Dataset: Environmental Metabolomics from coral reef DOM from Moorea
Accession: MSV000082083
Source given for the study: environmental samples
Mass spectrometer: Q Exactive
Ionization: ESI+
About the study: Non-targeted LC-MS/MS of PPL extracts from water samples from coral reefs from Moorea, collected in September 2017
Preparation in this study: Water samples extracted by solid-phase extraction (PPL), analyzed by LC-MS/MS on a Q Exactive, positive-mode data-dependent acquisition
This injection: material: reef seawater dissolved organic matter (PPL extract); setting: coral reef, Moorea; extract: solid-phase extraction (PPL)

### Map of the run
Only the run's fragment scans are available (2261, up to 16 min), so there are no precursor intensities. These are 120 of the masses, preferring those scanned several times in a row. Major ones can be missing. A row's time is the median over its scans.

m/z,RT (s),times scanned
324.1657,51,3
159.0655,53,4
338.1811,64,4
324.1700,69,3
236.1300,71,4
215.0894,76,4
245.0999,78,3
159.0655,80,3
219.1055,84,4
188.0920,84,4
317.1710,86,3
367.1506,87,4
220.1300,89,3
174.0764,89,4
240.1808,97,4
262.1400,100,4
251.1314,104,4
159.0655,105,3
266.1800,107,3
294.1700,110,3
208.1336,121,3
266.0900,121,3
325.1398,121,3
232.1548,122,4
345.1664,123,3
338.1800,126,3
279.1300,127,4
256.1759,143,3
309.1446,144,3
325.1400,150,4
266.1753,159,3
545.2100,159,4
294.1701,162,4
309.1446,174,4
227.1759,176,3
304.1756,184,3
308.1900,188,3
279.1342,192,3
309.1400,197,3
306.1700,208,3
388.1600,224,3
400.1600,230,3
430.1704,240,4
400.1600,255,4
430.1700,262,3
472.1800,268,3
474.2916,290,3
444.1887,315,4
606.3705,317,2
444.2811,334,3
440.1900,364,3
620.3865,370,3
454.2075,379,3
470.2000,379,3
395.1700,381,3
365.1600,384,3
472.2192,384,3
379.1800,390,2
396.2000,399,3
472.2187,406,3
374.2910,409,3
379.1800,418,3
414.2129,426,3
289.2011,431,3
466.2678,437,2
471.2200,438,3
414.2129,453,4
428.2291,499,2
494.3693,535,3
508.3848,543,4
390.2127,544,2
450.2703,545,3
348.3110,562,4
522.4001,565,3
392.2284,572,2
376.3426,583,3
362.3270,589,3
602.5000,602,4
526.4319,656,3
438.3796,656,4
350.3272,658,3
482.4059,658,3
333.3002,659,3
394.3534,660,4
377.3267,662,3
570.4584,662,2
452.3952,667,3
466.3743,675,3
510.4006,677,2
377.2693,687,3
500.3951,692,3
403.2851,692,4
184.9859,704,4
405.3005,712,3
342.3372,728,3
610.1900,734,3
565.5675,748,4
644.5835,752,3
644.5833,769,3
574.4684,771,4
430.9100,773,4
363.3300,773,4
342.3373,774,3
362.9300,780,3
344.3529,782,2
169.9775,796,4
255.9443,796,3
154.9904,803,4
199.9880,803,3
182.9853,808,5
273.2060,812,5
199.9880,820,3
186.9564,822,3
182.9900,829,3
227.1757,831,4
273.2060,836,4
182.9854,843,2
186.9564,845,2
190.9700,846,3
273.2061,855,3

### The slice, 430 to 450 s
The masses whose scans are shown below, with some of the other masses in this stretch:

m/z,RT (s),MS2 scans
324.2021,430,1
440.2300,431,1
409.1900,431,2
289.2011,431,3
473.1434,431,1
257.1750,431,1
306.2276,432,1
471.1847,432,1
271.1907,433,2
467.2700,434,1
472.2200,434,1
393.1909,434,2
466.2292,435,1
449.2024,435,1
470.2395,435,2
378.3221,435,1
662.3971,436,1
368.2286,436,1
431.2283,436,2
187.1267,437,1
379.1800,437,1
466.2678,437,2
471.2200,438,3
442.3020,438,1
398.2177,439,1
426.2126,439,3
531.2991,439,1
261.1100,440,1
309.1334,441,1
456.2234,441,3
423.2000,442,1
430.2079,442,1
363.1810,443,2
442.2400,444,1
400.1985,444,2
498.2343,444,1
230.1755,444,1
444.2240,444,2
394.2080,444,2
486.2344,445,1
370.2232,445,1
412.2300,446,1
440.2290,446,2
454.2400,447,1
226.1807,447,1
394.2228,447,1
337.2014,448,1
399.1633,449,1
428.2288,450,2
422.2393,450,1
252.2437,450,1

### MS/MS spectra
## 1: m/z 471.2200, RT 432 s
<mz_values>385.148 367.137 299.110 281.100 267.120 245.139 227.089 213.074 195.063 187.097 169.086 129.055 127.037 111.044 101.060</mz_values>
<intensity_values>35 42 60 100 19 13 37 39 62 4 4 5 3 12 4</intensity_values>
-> Ion C21H36NaO10+, likely [M+Na]+ of C21H36O10; structure open. Confidence 0.97.
Peaks: 111.044 = C6H7O2+ | 129.055 = C6H9O3+ | 187.097 = C9H15O4+ | 195.063 = C8H12NaO4+ | 213.074 = C8H14NaO5+ | 227.089 = C9H16NaO5+ | 245.139 = C12H21O5+ | 267.120 = C12H20NaO5+ | 281.100 = C12H18NaO6+ | 299.110 = C12H20NaO7+ | 367.137 = C16H24NaO8+ | 385.148 = C16H26NaO9+ loss of C5H10O

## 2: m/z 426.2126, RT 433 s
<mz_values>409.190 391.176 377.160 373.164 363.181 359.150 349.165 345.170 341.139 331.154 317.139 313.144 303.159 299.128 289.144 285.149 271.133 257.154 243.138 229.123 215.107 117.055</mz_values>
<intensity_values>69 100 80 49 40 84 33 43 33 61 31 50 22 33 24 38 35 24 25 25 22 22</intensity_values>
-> Ion C21H32NO8+, likely [M+NH4]+ of C21H28O8; structure open. Confidence 0.95.
Peaks: 117.055 = C5H9O3+ | 215.107 = C14H15O2+ | 229.123 = C15H17O2+ | 243.138 = C16H19O2+ | 257.154 = C17H21O2+ | 285.149 = C18H21O3+ | 289.144 = C17H21O4+ | 299.128 = C18H19O4+ | 303.159 = C18H23O4+ | 313.144 = C19H21O4+ | 317.139 = C18H21O5+ | 331.154 = C19H23O5+ | 341.139 = C20H21O5+ | 345.170 = C20H25O5+ | 349.165 = C19H25O6+ loss of C2H7NO2 | 359.150 = C20H23O6+ | 363.181 = C20H27O6+ loss of CH5NO2 | 373.164 = C21H25O6+ loss of 2 H2O + NH3 | 377.160 = C20H25O7+ | 391.176 = C21H27O7+ loss of H2O + NH3

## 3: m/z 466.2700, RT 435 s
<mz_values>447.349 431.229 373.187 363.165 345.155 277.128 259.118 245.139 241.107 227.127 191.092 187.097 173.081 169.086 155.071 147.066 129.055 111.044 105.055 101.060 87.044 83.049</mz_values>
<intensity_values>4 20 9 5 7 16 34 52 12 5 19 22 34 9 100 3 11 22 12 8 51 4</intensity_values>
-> Small ions: 155.071 C8H11O3+, 129.055 C6H9O3+, 111.044 C6H7O2+, 105.055 C4H9O3+, 101.060 C5H9O2+, 87.044 C4H7O2+.

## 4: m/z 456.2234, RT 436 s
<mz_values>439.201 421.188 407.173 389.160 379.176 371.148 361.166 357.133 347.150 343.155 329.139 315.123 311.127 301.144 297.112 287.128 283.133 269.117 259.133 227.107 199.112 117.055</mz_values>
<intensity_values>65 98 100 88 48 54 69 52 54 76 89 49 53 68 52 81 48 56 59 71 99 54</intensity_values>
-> Ion C22H34NO9+, likely [M+NH4]+ of C22H30O9; structure open. Confidence 0.95.
Peaks: 117.055 = C5H9O3+ | 199.112 = C14H15O+ | 227.107 = C15H15O2+ | 259.133 = C16H19O3+ | 311.127 = C19H19O4+ | 329.139 = C19H21O5+ | 343.155 = C20H23O5+ | 347.150 = C19H23O6+ | 357.133 = C20H21O6+ | 361.166 = C20H25O6+ | 371.148 = C21H23O6+ | 379.176 = C20H27O7+ loss of C2H7NO2 | 389.160 = C21H25O7+ | 421.188 = C22H29O8+ loss of H2O + NH3

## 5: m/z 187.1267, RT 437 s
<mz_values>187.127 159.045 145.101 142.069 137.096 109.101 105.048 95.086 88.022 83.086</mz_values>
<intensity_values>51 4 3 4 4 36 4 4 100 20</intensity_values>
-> Ion C9H19N2S+, likely [M+H]+ of C9H18N2S; structure open. Confidence 0.78.
Ranked candidates for C9H18N2S [M+H]+: 3-cyclohexyl-1,1-dimethylthiourea, CN(C)C(=S)NC1CCCCC1 38% | none of these 62%
Peaks: 83.086 = C6H11+ | 88.022 = C3H6NS+ loss of C6H13N | 95.086 = C7H11+ loss of C2H8N2S | 105.048 = C3H9N2S+ loss of C6H10 | 109.101 = C8H13+ loss of CH6N2S | 142.069 = C7H12NS+ loss of C2H7N | 187.127 = C9H19N2S+ precursor

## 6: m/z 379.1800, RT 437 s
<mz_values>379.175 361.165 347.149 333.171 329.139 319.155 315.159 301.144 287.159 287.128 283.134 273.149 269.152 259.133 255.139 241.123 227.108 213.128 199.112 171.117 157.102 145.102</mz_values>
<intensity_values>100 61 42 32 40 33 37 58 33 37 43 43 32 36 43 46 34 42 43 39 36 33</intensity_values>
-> Reads as calcium adduct ion (CaC16H34NO4Cl+). Confidence 0.55.

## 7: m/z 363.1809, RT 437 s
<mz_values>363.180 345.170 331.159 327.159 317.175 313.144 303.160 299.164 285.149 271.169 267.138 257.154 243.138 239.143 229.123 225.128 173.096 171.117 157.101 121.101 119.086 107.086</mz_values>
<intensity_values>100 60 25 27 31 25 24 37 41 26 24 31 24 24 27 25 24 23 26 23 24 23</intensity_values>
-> The ion is C20H27O6+. Confidence 1.00.
Peaks: 107.086 = C8H11+ | 119.086 = C9H11+ | 121.101 = C9H13+ | 157.101 = C12H13+ | 171.117 = C13H15+ | 173.096 = C12H13O+ | 225.128 = C16H17O+ | 229.123 = C15H17O2+ | 239.143 = C17H19O+ | 243.138 = C16H19O2+ | 257.154 = C17H21O2+ | 267.138 = C18H19O2+ | 271.169 = C18H23O2+ loss of C2H4O4 | 285.149 = C18H21O3+ loss of C2H6O3 | 299.164 = C19H23O3+ loss of CH2O2 + H2O | 303.160 = C18H23O4+ loss of C2H4O2 | 313.144 = C19H21O4+ | 317.175 = C19H25O4+ loss of CH2O2 | 327.159 = C20H23O4+ loss of 2 H2O | 345.170 = C20H25O5+ loss of H2O | 363.180 = C20H27O6+ precursor

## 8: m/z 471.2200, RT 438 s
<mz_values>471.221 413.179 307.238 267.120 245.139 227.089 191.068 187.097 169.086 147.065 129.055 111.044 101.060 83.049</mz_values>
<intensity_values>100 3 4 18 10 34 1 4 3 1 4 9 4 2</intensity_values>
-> Ion C21H36NaO10+, likely [M+Na]+ of C21H36O10; structure open. Confidence 0.99.
Peaks: 83.049 = C5H7O+ | 101.060 = C5H9O2+ | 111.044 = C6H7O2+ | 129.055 = C6H9O3+ | 169.086 = C9H13O3+ | 187.097 = C9H15O4+ | 227.089 = C9H16NaO5+ | 245.139 = C12H21O5+ | 267.120 = C12H20NaO5+ | 413.179 = C18H30NaO9+ loss of C3H6O | 471.221 = C21H36NaO10+ precursor

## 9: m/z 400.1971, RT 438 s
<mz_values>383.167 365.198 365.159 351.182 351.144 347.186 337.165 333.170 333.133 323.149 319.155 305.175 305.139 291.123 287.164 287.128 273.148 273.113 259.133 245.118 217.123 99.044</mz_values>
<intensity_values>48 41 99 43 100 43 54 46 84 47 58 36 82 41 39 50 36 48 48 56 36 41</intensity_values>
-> Ion C19H30NO8+, likely [M+NH4]+ of C19H26O8; structure open. Confidence 0.97.
Peaks: 99.044 = C5H7O2+ | 217.123 = C14H17O2+ | 259.133 = C16H19O3+ | 273.113 = C16H17O4+ | 273.148 = C17H21O3+ | 287.128 = C17H19O4+ | 287.164 = C18H23O3+ | 291.123 = C16H19O5+ | 305.139 = C17H21O5+ | 305.175 = C18H25O4+ loss of CH5NO4 | 319.155 = C18H23O5+ | 323.149 = C17H23O6+ loss of C2H7NO2 | 333.133 = C18H21O6+ | 337.165 = C18H25O6+ loss of CH5NO2 | 351.144 = C18H23O7+ | 365.159 = C19H25O7+ loss of H2O + NH3

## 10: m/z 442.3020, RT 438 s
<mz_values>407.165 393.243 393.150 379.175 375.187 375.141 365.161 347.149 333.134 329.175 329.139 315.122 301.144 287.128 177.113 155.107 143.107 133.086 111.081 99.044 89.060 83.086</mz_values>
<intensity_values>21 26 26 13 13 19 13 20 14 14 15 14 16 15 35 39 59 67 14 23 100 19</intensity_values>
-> Ion C20H44NO9+, likely [M+NH4]+ of C20H40O9; structure open. Confidence 0.98.
Peaks: 83.086 = C6H11+ | 89.060 = C4H9O2+ | 99.044 = C5H7O2+ | 111.081 = C7H11O+ | 133.086 = C6H13O3+ | 143.107 = C8H15O2+ | 155.107 = C9H15O2+ | 177.113 = C8H17O4+

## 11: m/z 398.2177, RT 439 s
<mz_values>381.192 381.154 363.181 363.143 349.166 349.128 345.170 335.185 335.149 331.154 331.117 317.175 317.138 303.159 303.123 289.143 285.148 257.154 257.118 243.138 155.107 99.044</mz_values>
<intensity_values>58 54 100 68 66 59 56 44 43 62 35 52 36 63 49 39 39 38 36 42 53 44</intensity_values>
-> Ion C20H32NO7+, likely [M+NH4]+ of C20H28O7; structure open. Confidence 0.95.
Peaks: 99.044 = C5H7O2+ | 155.107 = C9H15O2+ | 257.154 = C17H21O2+ | 285.148 = C18H21O3+ | 289.143 = C17H21O4+ | 303.123 = C17H19O5+ | 303.159 = C18H23O4+ | 317.138 = C18H21O5+ | 317.175 = C19H25O4+ | 331.154 = C19H23O5+ | 335.149 = C18H23O6+ | 335.185 = C19H27O5+ loss of CH5NO2 | 345.170 = C20H25O5+ loss of 2 H2O + NH3 | 349.166 = C19H25O6+ | 363.181 = C20H27O6+ loss of H2O + NH3 | 381.192 = C20H29O7+ loss of NH3

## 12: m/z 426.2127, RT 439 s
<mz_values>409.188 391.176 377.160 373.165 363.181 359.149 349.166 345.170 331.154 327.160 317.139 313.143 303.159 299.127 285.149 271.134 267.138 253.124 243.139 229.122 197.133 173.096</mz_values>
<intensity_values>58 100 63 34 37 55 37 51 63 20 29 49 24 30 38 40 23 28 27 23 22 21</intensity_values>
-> Ion C21H32NO8+, likely [M+NH4]+ of C21H28O8; structure open. Confidence 0.97.
Peaks: 173.096 = C12H13O+ | 197.133 = C15H17+ | 229.122 = C15H17O2+ | 243.139 = C16H19O2+ | 267.138 = C18H19O2+ | 285.149 = C18H21O3+ | 299.127 = C18H19O4+ | 303.159 = C18H23O4+ | 313.143 = C19H21O4+ | 317.139 = C18H21O5+ | 327.160 = C20H23O4+ | 331.154 = C19H23O5+ | 345.170 = C20H25O5+ | 349.166 = C19H25O6+ loss of C2H7NO2 | 359.149 = C20H23O6+ | 363.181 = C20H27O6+ loss of CH5NO2 | 373.165 = C21H25O6+ loss of 2 H2O + NH3 | 377.160 = C20H25O7+ | 391.176 = C21H27O7+ loss of H2O + NH3

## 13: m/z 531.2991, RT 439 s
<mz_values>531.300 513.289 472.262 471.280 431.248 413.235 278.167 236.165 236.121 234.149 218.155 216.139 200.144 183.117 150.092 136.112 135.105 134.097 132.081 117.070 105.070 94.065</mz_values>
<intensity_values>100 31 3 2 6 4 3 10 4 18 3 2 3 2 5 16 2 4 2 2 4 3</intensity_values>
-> Losses from the precursor: H2O to 513.289. Small ions: 150.092 C9H12NO+, 136.112 C9H14N+, 134.097 C9H12N+, 132.081 C9H10N+, 117.070 C9H9+, 105.070 C8H9+, 94.065 C6H8N+. Formula candidates: C30H44ClN2O4+ 0.14.

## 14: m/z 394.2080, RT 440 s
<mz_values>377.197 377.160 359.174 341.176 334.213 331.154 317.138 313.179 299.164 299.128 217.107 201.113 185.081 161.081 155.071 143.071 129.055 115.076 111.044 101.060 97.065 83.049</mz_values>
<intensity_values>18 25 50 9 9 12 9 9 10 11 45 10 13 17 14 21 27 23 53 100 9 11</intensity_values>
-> Ion C17H32NO9+, likely [M+NH4]+ of C17H28O9; structure open. Confidence 0.93. Class: Carboxylic acids and derivatives. This scan alone may not settle the call.
Peaks: 83.049 = C5H7O+ | 97.065 = C6H9O+ | 101.060 = C5H9O2+ | 111.044 = C6H7O2+ | 115.076 = C6H11O2+ | 129.055 = C6H9O3+ | 143.071 = C7H11O3+ | 155.071 = C8H11O3+ | 161.081 = C7H13O4+ | 185.081 = C9H13O4+ | 201.113 = C10H17O4+ | 217.107 = C10H17O5+

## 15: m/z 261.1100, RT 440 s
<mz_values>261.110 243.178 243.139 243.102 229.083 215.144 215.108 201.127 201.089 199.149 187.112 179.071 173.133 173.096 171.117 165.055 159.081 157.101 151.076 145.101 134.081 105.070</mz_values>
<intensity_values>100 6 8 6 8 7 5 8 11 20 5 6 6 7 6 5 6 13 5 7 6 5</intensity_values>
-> Ion C13H18NaO4+, likely [M+Na]+ of C13H18O4; structure open. This scan alone may not settle the call. Confidence 0.83.
Peaks: 105.070 = C8H9+ | 145.101 = C11H13+ | 151.076 = C9H11O2+ | 157.101 = C12H13+ | 159.081 = C11H11O+ | 165.055 = C9H9O3+ loss of C4H9NaO | 173.096 = C12H13O+ | 179.071 = C10H11O3+ loss of C3H7NaO | 187.112 = C13H15O+ | 201.089 = C11H14NaO2+ loss of C2H4O2 | 229.083 = C12H14NaO3+ loss of CH4O | 261.110 = C13H18NaO4+ precursor

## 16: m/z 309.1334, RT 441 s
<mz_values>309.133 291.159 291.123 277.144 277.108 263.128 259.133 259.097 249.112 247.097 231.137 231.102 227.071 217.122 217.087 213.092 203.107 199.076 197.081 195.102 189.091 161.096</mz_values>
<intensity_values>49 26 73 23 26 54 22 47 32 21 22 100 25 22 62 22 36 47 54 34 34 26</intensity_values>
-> Ion C16H21O6+, likely [M+H]+ of C16H20O6; structure open. Confidence 0.96. Class: Prenol lipids.
Peaks: 161.096 = C11H13O+ | 189.091 = C12H13O2+ | 195.102 = C11H15O3+ | 197.081 = C10H13O4+ | 199.076 = C13H11O2+ | 203.107 = C13H15O2+ | 213.092 = C14H13O2+ | 217.087 = C13H13O3+ loss of C3H8O3 | 227.071 = C14H11O3+ | 231.102 = C14H15O3+ loss of C2H6O3 | 247.097 = C14H15O4+ loss of C2H6O2 | 249.112 = C14H17O4+ loss of C2H4O2 | 259.097 = C15H15O4+ | 263.128 = C15H19O4+ loss of CH2O2 | 277.108 = C15H17O5+ loss of CH4O | 291.123 = C16H19O5+ loss of H2O | 309.133 = C16H21O6+ precursor

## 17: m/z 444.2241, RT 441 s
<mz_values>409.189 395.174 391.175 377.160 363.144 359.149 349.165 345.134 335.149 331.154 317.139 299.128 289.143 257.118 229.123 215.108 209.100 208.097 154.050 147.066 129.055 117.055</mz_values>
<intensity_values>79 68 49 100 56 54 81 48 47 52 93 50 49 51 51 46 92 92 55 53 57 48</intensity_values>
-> The ion is C21H34NO9+. Confidence 0.99.
Peaks: 117.055 = C5H9O3+ | 129.055 = C6H9O3+ | 147.066 = C6H11O4+ | 154.050 = C7H8NO3+ | 208.097 = C11H14NO3+ | 215.108 = C14H15O2+ | 229.123 = C15H17O2+ | 299.128 = C18H19O4+ | 317.139 = C18H21O5+ | 331.154 = C19H23O5+ | 335.149 = C18H23O6+ | 345.134 = C19H21O6+ | 349.165 = C19H25O6+ | 359.149 = C20H23O6+ | 363.144 = C19H23O7+ | 377.160 = C20H25O7+ | 391.175 = C21H27O7+ loss of 2 H2O + NH3

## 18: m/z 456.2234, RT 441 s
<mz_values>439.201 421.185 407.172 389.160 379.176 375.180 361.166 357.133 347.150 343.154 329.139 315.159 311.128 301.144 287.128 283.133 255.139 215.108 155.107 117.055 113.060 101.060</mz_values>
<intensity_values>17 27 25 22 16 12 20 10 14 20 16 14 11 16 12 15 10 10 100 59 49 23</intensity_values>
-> Ion C22H34NO9+, likely [M+NH4]+ of C22H30O9; structure open. Confidence 0.88.
Peaks: 101.060 = C5H9O2+ | 113.060 = C6H9O2+ | 117.055 = C5H9O3+ | 155.107 = C9H15O2+ | 215.108 = C14H15O2+ | 311.128 = C19H19O4+ | 315.159 = C19H23O4+ | 329.139 = C19H21O5+ | 343.154 = C20H23O5+ | 347.150 = C19H23O6+ | 357.133 = C20H21O6+ | 361.166 = C20H25O6+ | 375.180 = C21H27O6+ | 379.176 = C20H27O7+ loss of C2H7NO2 | 389.160 = C21H25O7+ | 407.172 = C21H27O8+ | 421.185 = C22H29O8+ loss of H2O + NH3

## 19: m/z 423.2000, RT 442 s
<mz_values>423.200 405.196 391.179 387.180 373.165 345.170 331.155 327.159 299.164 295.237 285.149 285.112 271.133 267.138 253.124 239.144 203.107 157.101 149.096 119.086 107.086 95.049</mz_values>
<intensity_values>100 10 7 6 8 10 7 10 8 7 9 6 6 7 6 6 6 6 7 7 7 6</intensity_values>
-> Ion C22H31O8+, likely [M+H]+ of C22H30O8; structure open. Confidence 0.92.
Peaks: 95.049 = C6H7O+ | 107.086 = C8H11+ | 119.086 = C9H11+ | 149.096 = C10H13O+ | 157.101 = C12H13+ | 203.107 = C13H15O2+ | 239.144 = C17H19O+ | 271.133 = C17H19O3+ | 285.149 = C18H21O3+ | 299.164 = C19H23O3+ | 327.159 = C20H23O4+ | 331.155 = C19H23O5+ loss of C3H8O3 | 345.170 = C20H25O5+ loss of C2H6O3 | 373.165 = C21H25O6+ | 387.180 = C22H27O6+ loss of 2 H2O | 423.200 = C22H31O8+ precursor

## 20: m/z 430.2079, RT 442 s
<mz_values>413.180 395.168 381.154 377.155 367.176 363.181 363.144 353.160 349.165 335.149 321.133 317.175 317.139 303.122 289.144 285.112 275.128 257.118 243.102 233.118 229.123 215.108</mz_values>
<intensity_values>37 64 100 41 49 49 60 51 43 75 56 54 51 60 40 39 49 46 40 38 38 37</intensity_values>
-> Ion C20H32NO9+, likely [M+NH4]+ of C20H28O9; structure open. Confidence 0.98.
Peaks: 215.108 = C14H15O2+ | 229.123 = C15H17O2+ | 233.118 = C14H17O3+ | 285.112 = C17H17O4+ | 289.144 = C17H21O4+ | 303.122 = C17H19O5+ | 317.139 = C18H21O5+ | 317.175 = C19H25O4+ | 321.133 = C17H21O6+ | 335.149 = C18H23O6+ | 349.165 = C19H25O6+ | 353.160 = C18H25O7+ loss of C2H7NO2 | 363.144 = C19H23O7+ | 367.176 = C19H27O7+ loss of CH5NO2 | 381.154 = C19H25O8+ | 413.180 = C20H29O9+ loss of NH3

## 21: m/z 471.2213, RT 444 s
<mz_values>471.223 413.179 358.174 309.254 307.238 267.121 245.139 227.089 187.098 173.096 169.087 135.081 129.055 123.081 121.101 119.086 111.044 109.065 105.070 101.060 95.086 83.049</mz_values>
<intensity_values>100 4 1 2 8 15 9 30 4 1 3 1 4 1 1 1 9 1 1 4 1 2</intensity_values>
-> Ion C21H36NaO10+, likely [M+Na]+ of C21H36O10; structure open. Confidence 0.95.
Peaks: 83.049 = C5H7O+ | 101.060 = C5H9O2+ | 105.070 = C8H9+ | 111.044 = C6H7O2+ | 119.086 = C9H11+ | 121.101 = C9H13+ | 123.081 = C8H11O+ | 129.055 = C6H9O3+ | 135.081 = C9H11O+ | 169.087 = C9H13O3+ | 173.096 = C12H13O+ | 187.098 = C9H15O4+ | 227.089 = C9H16NaO5+ | 245.139 = C12H21O5+ | 267.121 = C12H20NaO5+ | 413.179 = C18H30NaO9+ loss of C3H6O | 471.223 = C21H36NaO10+ precursor

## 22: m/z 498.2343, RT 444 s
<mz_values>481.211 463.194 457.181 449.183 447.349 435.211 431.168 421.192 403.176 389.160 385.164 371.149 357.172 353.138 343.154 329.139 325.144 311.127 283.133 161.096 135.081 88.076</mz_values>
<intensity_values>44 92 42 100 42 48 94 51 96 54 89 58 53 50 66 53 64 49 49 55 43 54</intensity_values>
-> The ion is C24H36NO10+. Confidence 1.00.
Peaks: 135.081 = C9H11O+ | 161.096 = C11H13O+ | 353.138 = C21H21O5+ | 357.172 = C21H25O5+ | 371.149 = C21H23O6+ | 385.164 = C22H25O6+ | 389.160 = C21H25O7+ | 403.176 = C22H27O7+ | 435.211 = C19H33NO10+• | 449.183 = C23H29O9+

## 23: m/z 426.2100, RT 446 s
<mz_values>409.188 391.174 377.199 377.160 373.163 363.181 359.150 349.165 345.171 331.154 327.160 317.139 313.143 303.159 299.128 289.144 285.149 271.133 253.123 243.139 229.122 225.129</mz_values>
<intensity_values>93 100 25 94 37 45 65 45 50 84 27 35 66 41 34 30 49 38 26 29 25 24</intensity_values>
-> Ion C21H32NO8+, likely [M+NH4]+ of C21H28O8; structure open. Confidence 0.96.
Peaks: 225.129 = C16H17O+ | 229.122 = C15H17O2+ | 243.139 = C16H19O2+ | 285.149 = C18H21O3+ | 289.144 = C17H21O4+ | 299.128 = C18H19O4+ | 303.159 = C18H23O4+ | 313.143 = C19H21O4+ | 317.139 = C18H21O5+ | 327.160 = C20H23O4+ | 331.154 = C19H23O5+ | 345.171 = C20H25O5+ | 349.165 = C19H25O6+ loss of C2H7NO2 | 359.150 = C20H23O6+ | 363.181 = C20H27O6+ loss of CH5NO2 | 377.160 = C20H25O7+ | 391.174 = C21H27O7+ loss of H2O + NH3 | 409.188 = C21H29O8+ loss of NH3

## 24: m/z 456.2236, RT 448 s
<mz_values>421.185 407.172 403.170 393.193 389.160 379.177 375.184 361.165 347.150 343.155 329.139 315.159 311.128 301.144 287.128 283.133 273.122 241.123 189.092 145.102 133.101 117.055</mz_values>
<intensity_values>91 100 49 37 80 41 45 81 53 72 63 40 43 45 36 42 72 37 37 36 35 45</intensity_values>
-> The ion is C22H34NO9+. Confidence 1.00.
Peaks: 117.055 = C5H9O3+ | 133.101 = C10H13+ | 145.102 = C11H13+ | 189.092 = C12H13O2+ | 241.123 = C16H17O2+ | 273.122 = C12H19NO6+• | 311.128 = C19H19O4+ | 315.159 = C19H23O4+ | 329.139 = C19H21O5+ | 343.155 = C20H23O5+ | 347.150 = C19H23O6+ | 361.165 = C20H25O6+ | 379.177 = C20H27O7+ loss of C2H7NO2 | 389.160 = C21H25O7+ | 407.172 = C21H27O8+ | 421.185 = C22H29O8+ loss of H2O + NH3

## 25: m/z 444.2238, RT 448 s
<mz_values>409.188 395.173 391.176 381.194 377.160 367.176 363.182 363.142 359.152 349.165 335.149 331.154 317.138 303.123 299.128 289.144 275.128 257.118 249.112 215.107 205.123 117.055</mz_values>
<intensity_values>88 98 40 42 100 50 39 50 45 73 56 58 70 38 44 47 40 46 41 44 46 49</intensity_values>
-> Ion C21H34NO9+, likely [M+NH4]+ of C21H30O9; structure open. Confidence 0.91.
Peaks: 117.055 = C5H9O3+ | 205.123 = C13H17O2+ | 215.107 = C14H15O2+ | 249.112 = C14H17O4+ | 299.128 = C18H19O4+ | 317.138 = C18H21O5+ | 331.154 = C19H23O5+ | 335.149 = C18H23O6+ | 349.165 = C19H25O6+ | 363.182 = C20H27O6+ | 367.176 = C19H27O7+ loss of C2H7NO2 | 377.160 = C20H25O7+ | 391.176 = C21H27O7+ loss of 2 H2O + NH3 | 409.188 = C21H29O8+ loss of H2O + NH3

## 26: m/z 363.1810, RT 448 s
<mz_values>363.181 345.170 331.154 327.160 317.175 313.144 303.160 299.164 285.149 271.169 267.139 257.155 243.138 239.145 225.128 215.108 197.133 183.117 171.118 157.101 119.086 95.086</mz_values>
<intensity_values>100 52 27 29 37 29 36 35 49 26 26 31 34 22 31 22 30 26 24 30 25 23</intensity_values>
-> Elutes with scan 11, and the two masses fit one molecule, C20H28O7, as [M+NH4]+ there and [M+H-H2O]+ here. So this ion is probably C20H27O6+.
Peaks: 95.086 = C7H11+ | 119.086 = C9H11+ | 157.101 = C12H13+ | 171.118 = C13H15+ | 183.117 = C14H15+ | 197.133 = C15H17+ | 215.108 = C14H15O2+ | 225.128 = C16H17O+ | 239.145 = C17H19O+ | 243.138 = C16H19O2+ | 257.155 = C17H21O2+ | 267.139 = C18H19O2+ | 271.169 = C18H23O2+ loss of C2H4O4 | 285.149 = C18H21O3+ loss of C2H6O3 | 299.164 = C19H23O3+ loss of CH2O2 + H2O | 303.160 = C18H23O4+ loss of C2H4O2 | 313.144 = C19H21O4+ | 317.175 = C19H25O4+ loss of CH2O2 | 327.160 = C20H23O4+ loss of 2 H2O | 331.154 = C19H23O5+ loss of CH4O | 345.170 = C20H25O5+ loss of H2O | 363.181 = C20H27O6+ precursor

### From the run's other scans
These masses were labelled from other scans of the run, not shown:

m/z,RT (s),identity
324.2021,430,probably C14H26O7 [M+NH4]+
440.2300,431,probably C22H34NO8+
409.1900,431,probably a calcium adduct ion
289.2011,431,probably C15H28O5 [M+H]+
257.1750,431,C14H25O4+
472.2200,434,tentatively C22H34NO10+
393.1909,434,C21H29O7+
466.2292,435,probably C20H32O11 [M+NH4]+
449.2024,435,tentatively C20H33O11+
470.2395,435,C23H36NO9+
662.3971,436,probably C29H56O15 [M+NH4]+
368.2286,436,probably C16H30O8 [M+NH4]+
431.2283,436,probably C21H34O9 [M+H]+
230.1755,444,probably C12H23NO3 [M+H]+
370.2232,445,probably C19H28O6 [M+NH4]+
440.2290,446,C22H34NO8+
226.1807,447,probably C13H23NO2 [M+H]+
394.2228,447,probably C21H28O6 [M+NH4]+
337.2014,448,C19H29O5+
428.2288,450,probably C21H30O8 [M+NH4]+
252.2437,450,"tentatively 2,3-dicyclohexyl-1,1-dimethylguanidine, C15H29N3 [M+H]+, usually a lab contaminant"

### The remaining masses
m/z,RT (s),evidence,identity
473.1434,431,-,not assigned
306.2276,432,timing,probably [M+NH4]+ of the molecule that gives 289.2011 (C15H28O5)
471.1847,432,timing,probably [M+Na]+ of the molecule that gives 466.2292 (C20H32O11)
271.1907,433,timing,probably [M+H-H2O]+ of the molecule that gives 289.2011 (C15H28O5)
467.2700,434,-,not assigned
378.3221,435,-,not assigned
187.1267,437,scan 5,probably C9H18N2S [M+H]+
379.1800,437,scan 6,probably a calcium adduct ion
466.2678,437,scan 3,not assigned
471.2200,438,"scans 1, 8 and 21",probably C21H36O10 [M+Na]+
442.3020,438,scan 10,probably C20H40O9 [M+NH4]+
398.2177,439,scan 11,probably C20H28O7 [M+NH4]+
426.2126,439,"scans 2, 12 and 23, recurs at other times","probably C21H28O8 [M+NH4]+ (perhaps background, or a peak's tail)"
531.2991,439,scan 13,not assigned
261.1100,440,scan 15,probably C13H18O4 [M+Na]+
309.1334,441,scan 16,probably C16H20O6 [M+H]+
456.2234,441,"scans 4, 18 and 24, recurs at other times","probably C22H30O9 [M+NH4]+ (perhaps background, or a peak's tail)"
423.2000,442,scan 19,probably C22H30O8 [M+H]+
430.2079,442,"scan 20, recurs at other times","probably C20H28O9 [M+NH4]+ (perhaps background, or a peak's tail)"
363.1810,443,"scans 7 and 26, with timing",probably [M+H-H2O]+ of the molecule that gives 398.2177 (C20H28O7)
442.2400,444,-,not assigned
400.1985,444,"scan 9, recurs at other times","probably C19H26O8 [M+NH4]+ (perhaps background, or a peak's tail)"
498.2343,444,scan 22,C24H36NO10+
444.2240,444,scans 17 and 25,probably C21H30O9 [M+NH4]+
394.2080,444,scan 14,probably C17H28O9 [M+NH4]+
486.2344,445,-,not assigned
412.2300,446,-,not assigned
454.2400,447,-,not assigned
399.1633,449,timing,probably [M+Na]+ of the molecule that gives 394.2080 (C17H28O9)
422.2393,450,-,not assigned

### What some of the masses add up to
- At 431 s, 3 masses probably come from one molecule, C15H28O5: 289.2011 [M+H]+, 306.2276 [M+NH4]+ and 271.1907 [M+H-H2O]+.
- At 435 s, 2 masses probably come from one molecule, C20H32O11: 466.2292 [M+NH4]+ and 471.1847 [M+Na]+.
- At 439 s, 2 masses probably come from one molecule, C20H28O7: 398.2177 [M+NH4]+ and 363.1810 [M+H-H2O]+.
- At 444 s, 2 masses probably come from one molecule, C17H28O9: 394.2080 [M+NH4]+ and 399.1633 [M+Na]+.